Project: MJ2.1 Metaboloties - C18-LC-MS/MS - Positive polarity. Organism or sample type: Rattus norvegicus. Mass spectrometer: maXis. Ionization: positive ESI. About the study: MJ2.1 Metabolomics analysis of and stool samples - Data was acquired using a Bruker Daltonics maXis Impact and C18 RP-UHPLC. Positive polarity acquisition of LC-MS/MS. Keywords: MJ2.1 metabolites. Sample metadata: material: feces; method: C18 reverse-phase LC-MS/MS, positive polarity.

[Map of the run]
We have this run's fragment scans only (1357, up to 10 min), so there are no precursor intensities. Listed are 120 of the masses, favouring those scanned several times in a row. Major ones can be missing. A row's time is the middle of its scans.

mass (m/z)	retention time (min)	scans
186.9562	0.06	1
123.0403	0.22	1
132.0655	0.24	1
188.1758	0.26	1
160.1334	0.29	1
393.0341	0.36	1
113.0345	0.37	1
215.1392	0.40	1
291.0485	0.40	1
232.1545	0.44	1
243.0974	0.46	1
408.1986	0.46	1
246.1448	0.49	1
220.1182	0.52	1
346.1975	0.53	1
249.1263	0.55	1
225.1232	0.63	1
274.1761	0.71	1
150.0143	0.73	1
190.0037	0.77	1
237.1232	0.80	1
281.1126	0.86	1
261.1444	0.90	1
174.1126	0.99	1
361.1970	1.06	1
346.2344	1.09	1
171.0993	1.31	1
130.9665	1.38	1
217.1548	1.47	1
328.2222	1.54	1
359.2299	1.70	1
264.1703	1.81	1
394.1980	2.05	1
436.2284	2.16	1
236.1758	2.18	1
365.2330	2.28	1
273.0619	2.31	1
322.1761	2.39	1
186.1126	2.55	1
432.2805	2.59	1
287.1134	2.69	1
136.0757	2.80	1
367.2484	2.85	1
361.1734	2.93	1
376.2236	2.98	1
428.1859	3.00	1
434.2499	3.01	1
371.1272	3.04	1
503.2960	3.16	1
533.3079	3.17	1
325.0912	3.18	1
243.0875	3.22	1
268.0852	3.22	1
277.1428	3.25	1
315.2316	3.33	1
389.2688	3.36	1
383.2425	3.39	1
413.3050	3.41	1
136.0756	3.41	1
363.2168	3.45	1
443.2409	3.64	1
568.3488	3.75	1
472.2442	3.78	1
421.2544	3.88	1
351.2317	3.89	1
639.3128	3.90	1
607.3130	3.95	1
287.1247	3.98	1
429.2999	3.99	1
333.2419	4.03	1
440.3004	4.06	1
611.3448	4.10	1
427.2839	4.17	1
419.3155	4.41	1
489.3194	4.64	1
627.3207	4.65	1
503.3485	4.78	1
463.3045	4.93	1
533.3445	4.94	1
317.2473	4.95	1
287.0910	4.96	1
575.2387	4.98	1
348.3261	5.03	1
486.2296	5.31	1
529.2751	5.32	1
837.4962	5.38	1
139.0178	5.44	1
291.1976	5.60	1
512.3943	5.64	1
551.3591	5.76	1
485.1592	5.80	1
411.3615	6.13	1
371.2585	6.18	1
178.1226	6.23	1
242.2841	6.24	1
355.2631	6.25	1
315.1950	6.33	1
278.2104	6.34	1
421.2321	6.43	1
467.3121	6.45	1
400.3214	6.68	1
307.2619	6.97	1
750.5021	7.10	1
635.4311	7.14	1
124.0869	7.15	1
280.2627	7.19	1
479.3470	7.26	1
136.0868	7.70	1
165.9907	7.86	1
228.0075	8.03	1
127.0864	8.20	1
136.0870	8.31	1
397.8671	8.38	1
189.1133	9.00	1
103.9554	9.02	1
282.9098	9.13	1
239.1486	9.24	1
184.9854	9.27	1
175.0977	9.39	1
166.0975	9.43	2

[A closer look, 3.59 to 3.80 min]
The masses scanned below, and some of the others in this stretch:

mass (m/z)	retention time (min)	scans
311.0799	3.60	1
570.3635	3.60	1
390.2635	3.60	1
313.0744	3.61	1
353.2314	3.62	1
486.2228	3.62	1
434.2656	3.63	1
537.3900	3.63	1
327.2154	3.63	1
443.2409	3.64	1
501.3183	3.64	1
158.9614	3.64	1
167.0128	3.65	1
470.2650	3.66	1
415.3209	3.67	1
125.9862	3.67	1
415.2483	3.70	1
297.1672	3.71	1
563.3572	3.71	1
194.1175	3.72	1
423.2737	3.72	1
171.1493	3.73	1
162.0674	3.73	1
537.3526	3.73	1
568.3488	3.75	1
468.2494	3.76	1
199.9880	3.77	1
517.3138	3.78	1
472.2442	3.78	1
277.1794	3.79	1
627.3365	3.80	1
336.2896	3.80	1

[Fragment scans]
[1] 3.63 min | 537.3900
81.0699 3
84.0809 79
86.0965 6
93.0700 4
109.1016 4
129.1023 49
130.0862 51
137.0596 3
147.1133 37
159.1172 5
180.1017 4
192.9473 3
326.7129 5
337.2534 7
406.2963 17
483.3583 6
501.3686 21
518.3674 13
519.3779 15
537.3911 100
C30H53N2O6+; most likely C30H52N2O6 as [M+H]+. No structure assigned. Confidence 0.95. Likely class: Steroids and steroid derivatives.
Ranked candidates for C30H52N2O6 [M+H]+: Lys-bMCA, CC(CCC(=O)NC(CCCCN)C(=O)O)C1CCC2C3C(O)C(O)C4CC(O)CCC4(C)C3CCC12C (in silico) 7%; Lys-CA, CC(CCC(=O)NC(CCCCN)C(=O)O)C1CCC2C3C(O)CC4CC(O)CCC4(C)C3CC(O)C12C 5%; other 88%
Annotated peaks: 537.3911 = precursor; 519.3779 = C30H51N2O5+ (H2O lost); 501.3686 = C30H49N2O4+ (2 H2O lost); 483.3583 = C30H47N2O3+ (3 H2O lost); 406.2963 = C24H40NO4+; 180.1017 = C10H14NO2+; 159.1172 = C12H15+; 147.1133 = C6H15N2O2+; 137.0596 = C8H9O2+; 130.0862 = C6H12NO2+; 129.1023 = C6H13N2O+; 109.1016 = C8H13+; 93.0700 = C7H9+; 86.0965 = C5H12N+; 84.0809 = C5H10N+

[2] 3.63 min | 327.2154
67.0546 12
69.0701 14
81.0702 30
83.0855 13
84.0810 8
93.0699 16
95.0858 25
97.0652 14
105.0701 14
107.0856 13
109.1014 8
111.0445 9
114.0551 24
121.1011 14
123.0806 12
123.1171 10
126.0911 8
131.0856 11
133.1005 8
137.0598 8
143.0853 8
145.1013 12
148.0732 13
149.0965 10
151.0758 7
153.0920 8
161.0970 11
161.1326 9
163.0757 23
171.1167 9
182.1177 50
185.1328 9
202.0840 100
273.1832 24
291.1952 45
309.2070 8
Best ion formula, uncertain: C18H31O5+. This scan alone may not settle the call. Confidence 0.88.
Annotated peaks: 309.2070 = C18H29O4+ (H2O lost); 291.1952 = C18H27O3+ (2 H2O lost); 171.1167 = C13H15+; 163.0757 = C10H11O2+; 161.1326 = C12H17+; 161.0970 = C11H13O+; 153.0920 = C9H13O2+; 151.0758 = C9H11O2+; 149.0965 = C10H13O+; 145.1013 = C11H13+; 143.0853 = C11H11+; 137.0598 = C8H9O2+; 133.1005 = C10H13+; 131.0856 = C10H11+; 123.1171 = C9H15+; 123.0806 = C8H11O+; 121.1011 = C9H13+; 111.0445 = C6H7O2+; 109.1014 = C8H13+; 107.0856 = C8H11+; 105.0701 = C8H9+; 97.0652 = C6H9O+; 95.0858 = C7H11+; 93.0699 = C7H9+; 83.0855 = C6H11+; 81.0702 = C6H9+; 69.0701 = C5H9+; 67.0546 = C5H7+

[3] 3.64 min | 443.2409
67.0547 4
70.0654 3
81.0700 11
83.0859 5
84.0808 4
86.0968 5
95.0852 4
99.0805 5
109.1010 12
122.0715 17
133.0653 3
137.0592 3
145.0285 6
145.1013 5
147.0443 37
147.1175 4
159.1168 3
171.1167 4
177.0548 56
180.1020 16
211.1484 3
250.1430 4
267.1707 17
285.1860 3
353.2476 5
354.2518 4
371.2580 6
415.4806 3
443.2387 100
C24H36NaO6+; most likely C24H36O6 as [M+Na]+. No structure assigned. This scan alone may not settle the call. Confidence 0.71.
Annotated peaks: 443.2387 = precursor; 285.1860 = C19H25O2+; 211.1484 = C16H19+; 177.0548 = C10H9O3+; 171.1167 = C13H15+; 159.1168 = C12H15+; 147.1175 = C11H15+; 147.0443 = C9H7O2+; 145.1013 = C11H13+; 145.0285 = C9H5O2+; 137.0592 = C8H9O2+; 133.0653 = C9H9O+; 109.1010 = C8H13+; 99.0805 = C6H11O+; 95.0852 = C7H11+; 83.0859 = C6H11+; 81.0700 = C6H9+; 67.0547 = C5H7+

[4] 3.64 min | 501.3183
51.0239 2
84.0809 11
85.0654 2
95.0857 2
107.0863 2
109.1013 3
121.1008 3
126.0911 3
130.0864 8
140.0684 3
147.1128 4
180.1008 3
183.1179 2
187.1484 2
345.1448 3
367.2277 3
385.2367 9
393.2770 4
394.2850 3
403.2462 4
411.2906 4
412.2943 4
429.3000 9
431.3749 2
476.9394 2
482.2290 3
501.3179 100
Fragments with one fitting formula: 147.1128 C6H15N2O2+, 130.0864 C6H12NO2+, 121.1008 C9H13+, 109.1013 C8H13+, 107.0863 C8H11+, 95.0857 C7H11+, 85.0654 C5H9O+, 84.0809 C5H10N+. Possible markers: 84.0809 (lysine or pipecolate immonium). No formula scored well. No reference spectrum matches.

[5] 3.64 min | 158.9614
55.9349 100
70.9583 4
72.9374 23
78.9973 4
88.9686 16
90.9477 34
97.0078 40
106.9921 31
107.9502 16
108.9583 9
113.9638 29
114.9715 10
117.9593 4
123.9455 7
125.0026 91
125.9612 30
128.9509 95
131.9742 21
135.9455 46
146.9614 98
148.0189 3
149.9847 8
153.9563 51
Reads as salt cluster ion. Confidence 0.80.

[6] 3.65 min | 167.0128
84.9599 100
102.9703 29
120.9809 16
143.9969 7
Reads as inorganic or metal-containing ion. Confidence 0.80.

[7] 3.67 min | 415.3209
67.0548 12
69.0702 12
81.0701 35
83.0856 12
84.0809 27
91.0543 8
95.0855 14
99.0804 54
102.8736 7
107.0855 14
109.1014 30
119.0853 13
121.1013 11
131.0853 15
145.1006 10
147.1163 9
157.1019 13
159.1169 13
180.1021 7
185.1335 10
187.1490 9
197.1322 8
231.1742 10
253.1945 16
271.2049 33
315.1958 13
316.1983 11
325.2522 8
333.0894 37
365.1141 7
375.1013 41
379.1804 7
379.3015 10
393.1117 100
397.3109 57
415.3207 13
Neutral losses: H2O to 397.3109, 2 H2O to 379.3015. Fragments with one fitting formula: 159.1169 C12H15+, 157.1019 C12H13+, 147.1163 C11H15+, 145.1006 C11H13+, 131.0853 C10H11+, 121.1013 C9H13+, 119.0853 C9H11+, 109.1014 C8H13+, 107.0855 C8H11+, 99.0804 C6H11O+, 95.0855 C7H11+, 91.0543 C7H7+, 84.0809 C5H10N+, 83.0856 C6H11+, 81.0701 C6H9+, 69.0702 C5H9+, 67.0548 C5H7+. Possible markers: 84.0809 (lysine or pipecolate immonium). No formula scored well. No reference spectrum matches.

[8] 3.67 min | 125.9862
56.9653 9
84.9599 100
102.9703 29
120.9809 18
Likely calcium adduct ion: CaC3H4NO2+. Confidence 0.65.

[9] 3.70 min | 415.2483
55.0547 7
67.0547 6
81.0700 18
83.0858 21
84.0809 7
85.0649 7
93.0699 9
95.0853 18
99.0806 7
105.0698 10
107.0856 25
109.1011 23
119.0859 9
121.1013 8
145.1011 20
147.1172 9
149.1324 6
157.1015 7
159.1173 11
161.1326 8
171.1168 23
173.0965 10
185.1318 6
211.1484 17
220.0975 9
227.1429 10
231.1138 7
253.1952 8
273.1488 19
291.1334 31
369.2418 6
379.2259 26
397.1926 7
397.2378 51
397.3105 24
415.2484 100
Neutral losses: H2O to 397.2378, CH2O2 to 369.2418, C6H10O5 to 253.1952. Fragments with one fitting formula: 171.1168 C13H15+, 161.1326 C12H17+, 159.1173 C12H15+, 157.1015 C12H13+, 149.1324 C11H17+, 147.1172 C11H15+, 145.1011 C11H13+, 121.1013 C9H13+, 119.0859 C9H11+, 109.1011 C8H13+, 107.0856 C8H11+, 105.0698 C8H9+, 99.0806 C6H11O+, 95.0853 C7H11+, 93.0699 C7H9+, 85.0649 C5H9O+, 84.0809 C5H10N+, 83.0858 C6H11+, 81.0700 C6H9+, 67.0547 C5H7+, 55.0547 C4H7+. No formula scored well. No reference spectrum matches.

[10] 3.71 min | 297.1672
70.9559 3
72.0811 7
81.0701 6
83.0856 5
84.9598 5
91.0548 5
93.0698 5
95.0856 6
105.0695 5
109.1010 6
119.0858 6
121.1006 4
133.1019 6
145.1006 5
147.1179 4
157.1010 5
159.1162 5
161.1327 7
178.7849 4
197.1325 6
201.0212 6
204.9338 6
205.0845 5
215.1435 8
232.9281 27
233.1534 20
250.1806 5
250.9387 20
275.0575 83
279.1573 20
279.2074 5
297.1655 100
Neutral losses: H2O to 279.1573. Fragments with one fitting formula: 161.1327 C12H17+, 159.1162 C12H15+, 157.1010 C12H13+, 145.1006 C11H13+, 133.1019 C10H13+, 119.0858 C9H11+, 109.1010 C8H13+, 105.0695 C8H9+, 95.0856 C7H11+, 93.0698 C7H9+, 91.0548 C7H7+, 83.0856 C6H11+, 81.0701 C6H9+, 72.0811 C4H10N+. No formula scored well. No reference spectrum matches.

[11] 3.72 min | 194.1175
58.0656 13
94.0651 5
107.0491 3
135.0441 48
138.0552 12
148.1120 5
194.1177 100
The ion is C11H16NO2+. Confidence 1.00.
Annotated peaks: 194.1177 = precursor; 148.1120 = C10H14N+ (CH2O2 lost); 138.0552 = C7H8NO2+ (C4H8 lost); 135.0441 = C8H7O2+ (C3H9N lost); 107.0491 = C7H7O+ (C4H9NO lost); 94.0651 = C6H8N+; 58.0656 = C3H8N+

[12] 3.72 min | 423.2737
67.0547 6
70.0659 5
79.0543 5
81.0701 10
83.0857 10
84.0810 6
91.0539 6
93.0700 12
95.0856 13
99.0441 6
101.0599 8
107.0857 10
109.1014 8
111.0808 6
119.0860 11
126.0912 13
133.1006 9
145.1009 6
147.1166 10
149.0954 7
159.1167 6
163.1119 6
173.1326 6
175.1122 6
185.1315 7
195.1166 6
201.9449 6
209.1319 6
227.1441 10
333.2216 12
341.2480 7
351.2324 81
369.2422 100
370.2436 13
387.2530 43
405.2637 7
C24H39O6+; most likely C24H38O6 as [M+H]+. No structure assigned. Confidence 0.87. Likely class: Steroids and steroid derivatives. This scan alone may not settle the call.
Ranked candidates for C24H38O6 [M+H]+: CC(CCC(=O)O)C1CCC2C3C(O)CC4CC(O)CCC4(C)C3C(=O)C(O)C12C 21%; CC(CCC(=O)O)C1CCC2C3C(=O)C(O)C4CC(O)CCC4(C)C3CC(O)C12C 9%; CC(CCC(=O)O)C1CCC2C3C(O)CC4CC(O)CCC4(C)C3CC(=O)OC12C 5%; other 65%
Annotated peaks: 405.2637 = C24H37O5+ (H2O lost); 387.2530 = C24H35O4+ (2 H2O lost); 369.2422 = C24H33O3+ (3 H2O lost); 351.2324 = C24H31O2+; 341.2480 = C23H33O2+; 333.2216 = C24H29O+; 227.1441 = C16H19O+; 209.1319 = C16H17+; 195.1166 = C15H15+; 175.1122 = C12H15O+; 173.1326 = C13H17+; 163.1119 = C11H15O+; 159.1167 = C12H15+; 149.0954 = C10H13O+; 147.1166 = C11H15+; 145.1009 = C11H13+; 133.1006 = C10H13+; 119.0860 = C9H11+; 111.0808 = C7H11O+; 109.1014 = C8H13+; 107.0857 = C8H11+; 101.0599 = C5H9O2+; 99.0441 = C5H7O2+; 95.0856 = C7H11+; 93.0700 = C7H9+; 91.0539 = C7H7+; 83.0857 = C6H11+; 81.0701 = C6H9+; 79.0543 = C6H7+; 67.0547 = C5H7+

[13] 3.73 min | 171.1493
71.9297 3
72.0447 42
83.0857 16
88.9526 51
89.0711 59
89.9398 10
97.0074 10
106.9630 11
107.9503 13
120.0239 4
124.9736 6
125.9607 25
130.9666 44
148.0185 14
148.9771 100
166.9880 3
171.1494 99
Best ion formula, uncertain: C9H19N2O+. Much of the strong signal is not assigned to this ion.

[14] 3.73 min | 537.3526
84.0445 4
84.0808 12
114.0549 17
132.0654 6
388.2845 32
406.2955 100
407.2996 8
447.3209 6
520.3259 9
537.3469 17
Formula candidates: C29H49N2O7+, score 0.90. Assuming C29H49N2O7+: assigned product ions: 520.3259 C29H46NO7+, 447.3209 C26H43N2O4+, 406.2955 C24H40NO4+, 388.2845 C24H38NO3+, 132.0654 C5H10NO3+, 114.0549 C5H8NO2+, 84.0808 C5H10N+. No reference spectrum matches.

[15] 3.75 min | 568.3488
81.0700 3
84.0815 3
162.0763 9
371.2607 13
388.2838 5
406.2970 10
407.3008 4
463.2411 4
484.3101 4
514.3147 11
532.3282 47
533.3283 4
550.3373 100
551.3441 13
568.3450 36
Neutral losses: H2O to 550.3373, 2 H2O to 532.3282, C6H10O5 to 406.2970. No formula scored well. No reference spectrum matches.

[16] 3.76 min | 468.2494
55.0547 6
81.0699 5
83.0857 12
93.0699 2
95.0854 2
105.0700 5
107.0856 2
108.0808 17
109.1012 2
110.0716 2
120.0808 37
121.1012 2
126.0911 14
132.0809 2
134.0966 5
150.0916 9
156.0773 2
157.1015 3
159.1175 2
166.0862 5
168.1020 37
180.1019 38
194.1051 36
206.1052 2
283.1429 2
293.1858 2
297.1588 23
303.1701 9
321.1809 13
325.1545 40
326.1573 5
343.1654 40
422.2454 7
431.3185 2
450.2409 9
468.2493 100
Best ion formula, uncertain: C26H34N3O5+. Confidence 0.77.
Annotated peaks: 468.2493 = precursor; 450.2409 = C26H32N3O4+ (H2O lost); 422.2454 = C25H32N3O3+ (CH2O2 lost); 343.1654 = C19H23N2O4+; 325.1545 = C19H21N2O3+; 321.1809 = C17H25N2O4+; 303.1701 = C17H23N2O3+; 297.1588 = C18H21N2O2+; 293.1858 = C16H25N2O3+; 283.1429 = C17H19N2O2+; 194.1051 = C10H14N2O2+•; 180.1019 = C10H14NO2+; 168.1020 = C9H14NO2+; 166.0862 = C9H12NO2+; 159.1175 = C12H15+; 157.1015 = C12H13+; 156.0773 = C6H10N3O2+; 150.0916 = C9H12NO+; 134.0966 = C9H12N+; 132.0809 = C9H10N+; 126.0911 = C7H12NO+; 121.1012 = C9H13+; 120.0808 = C8H10N+; 110.0716 = C5H8N3+; 109.1012 = C8H13+; 108.0808 = C7H10N+; 107.0856 = C8H11+; 105.0700 = C8H9+; 95.0854 = C7H11+; 93.0699 = C7H9+; 83.0857 = C6H11+; 81.0699 = C6H9+; 55.0547 = C4H7+

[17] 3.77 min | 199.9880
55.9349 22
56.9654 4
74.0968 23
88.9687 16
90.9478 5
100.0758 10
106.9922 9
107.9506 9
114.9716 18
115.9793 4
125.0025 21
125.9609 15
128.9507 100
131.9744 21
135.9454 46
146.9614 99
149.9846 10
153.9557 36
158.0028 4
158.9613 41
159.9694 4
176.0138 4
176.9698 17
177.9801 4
Reads as inorganic or metal-containing ion. Confidence 0.80.

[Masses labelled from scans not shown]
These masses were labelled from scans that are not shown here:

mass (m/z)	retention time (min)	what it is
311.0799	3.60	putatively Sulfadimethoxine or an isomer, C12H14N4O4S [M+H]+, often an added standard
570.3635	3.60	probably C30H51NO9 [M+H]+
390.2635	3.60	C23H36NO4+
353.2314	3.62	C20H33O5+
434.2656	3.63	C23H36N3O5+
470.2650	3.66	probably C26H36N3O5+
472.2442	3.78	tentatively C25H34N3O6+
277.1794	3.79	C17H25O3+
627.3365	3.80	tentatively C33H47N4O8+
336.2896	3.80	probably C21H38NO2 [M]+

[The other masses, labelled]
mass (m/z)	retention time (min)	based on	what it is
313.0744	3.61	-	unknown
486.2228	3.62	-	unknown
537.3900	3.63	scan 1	probably C30H52N2O6 [M+H]+
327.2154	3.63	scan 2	tentatively C18H31O5+
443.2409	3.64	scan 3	probably C24H36O6 [M+Na]+
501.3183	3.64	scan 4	unknown
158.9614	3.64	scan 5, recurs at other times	probably a salt cluster ion (perhaps background, or a peak's tail)
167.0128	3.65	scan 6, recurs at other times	probably an inorganic or metal-containing ion (perhaps background, or a peak's tail)
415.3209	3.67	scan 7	unknown
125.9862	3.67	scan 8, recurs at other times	probably a calcium adduct ion (perhaps background, or a peak's tail)
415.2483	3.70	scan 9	unknown
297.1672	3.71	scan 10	unknown
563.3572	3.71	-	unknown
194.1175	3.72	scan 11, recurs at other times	C11H16NO2+ (perhaps background, or a peak's tail)
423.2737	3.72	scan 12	probably C24H38O6 [M+H]+
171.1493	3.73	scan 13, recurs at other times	tentatively C9H19N2O+ (the spectrum may be mixed) (perhaps background, or a peak's tail)
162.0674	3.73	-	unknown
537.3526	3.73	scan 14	unknown
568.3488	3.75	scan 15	unknown
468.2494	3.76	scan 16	tentatively C26H34N3O5+
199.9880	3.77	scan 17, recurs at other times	probably an inorganic or metal-containing ion (perhaps background, or a peak's tail)
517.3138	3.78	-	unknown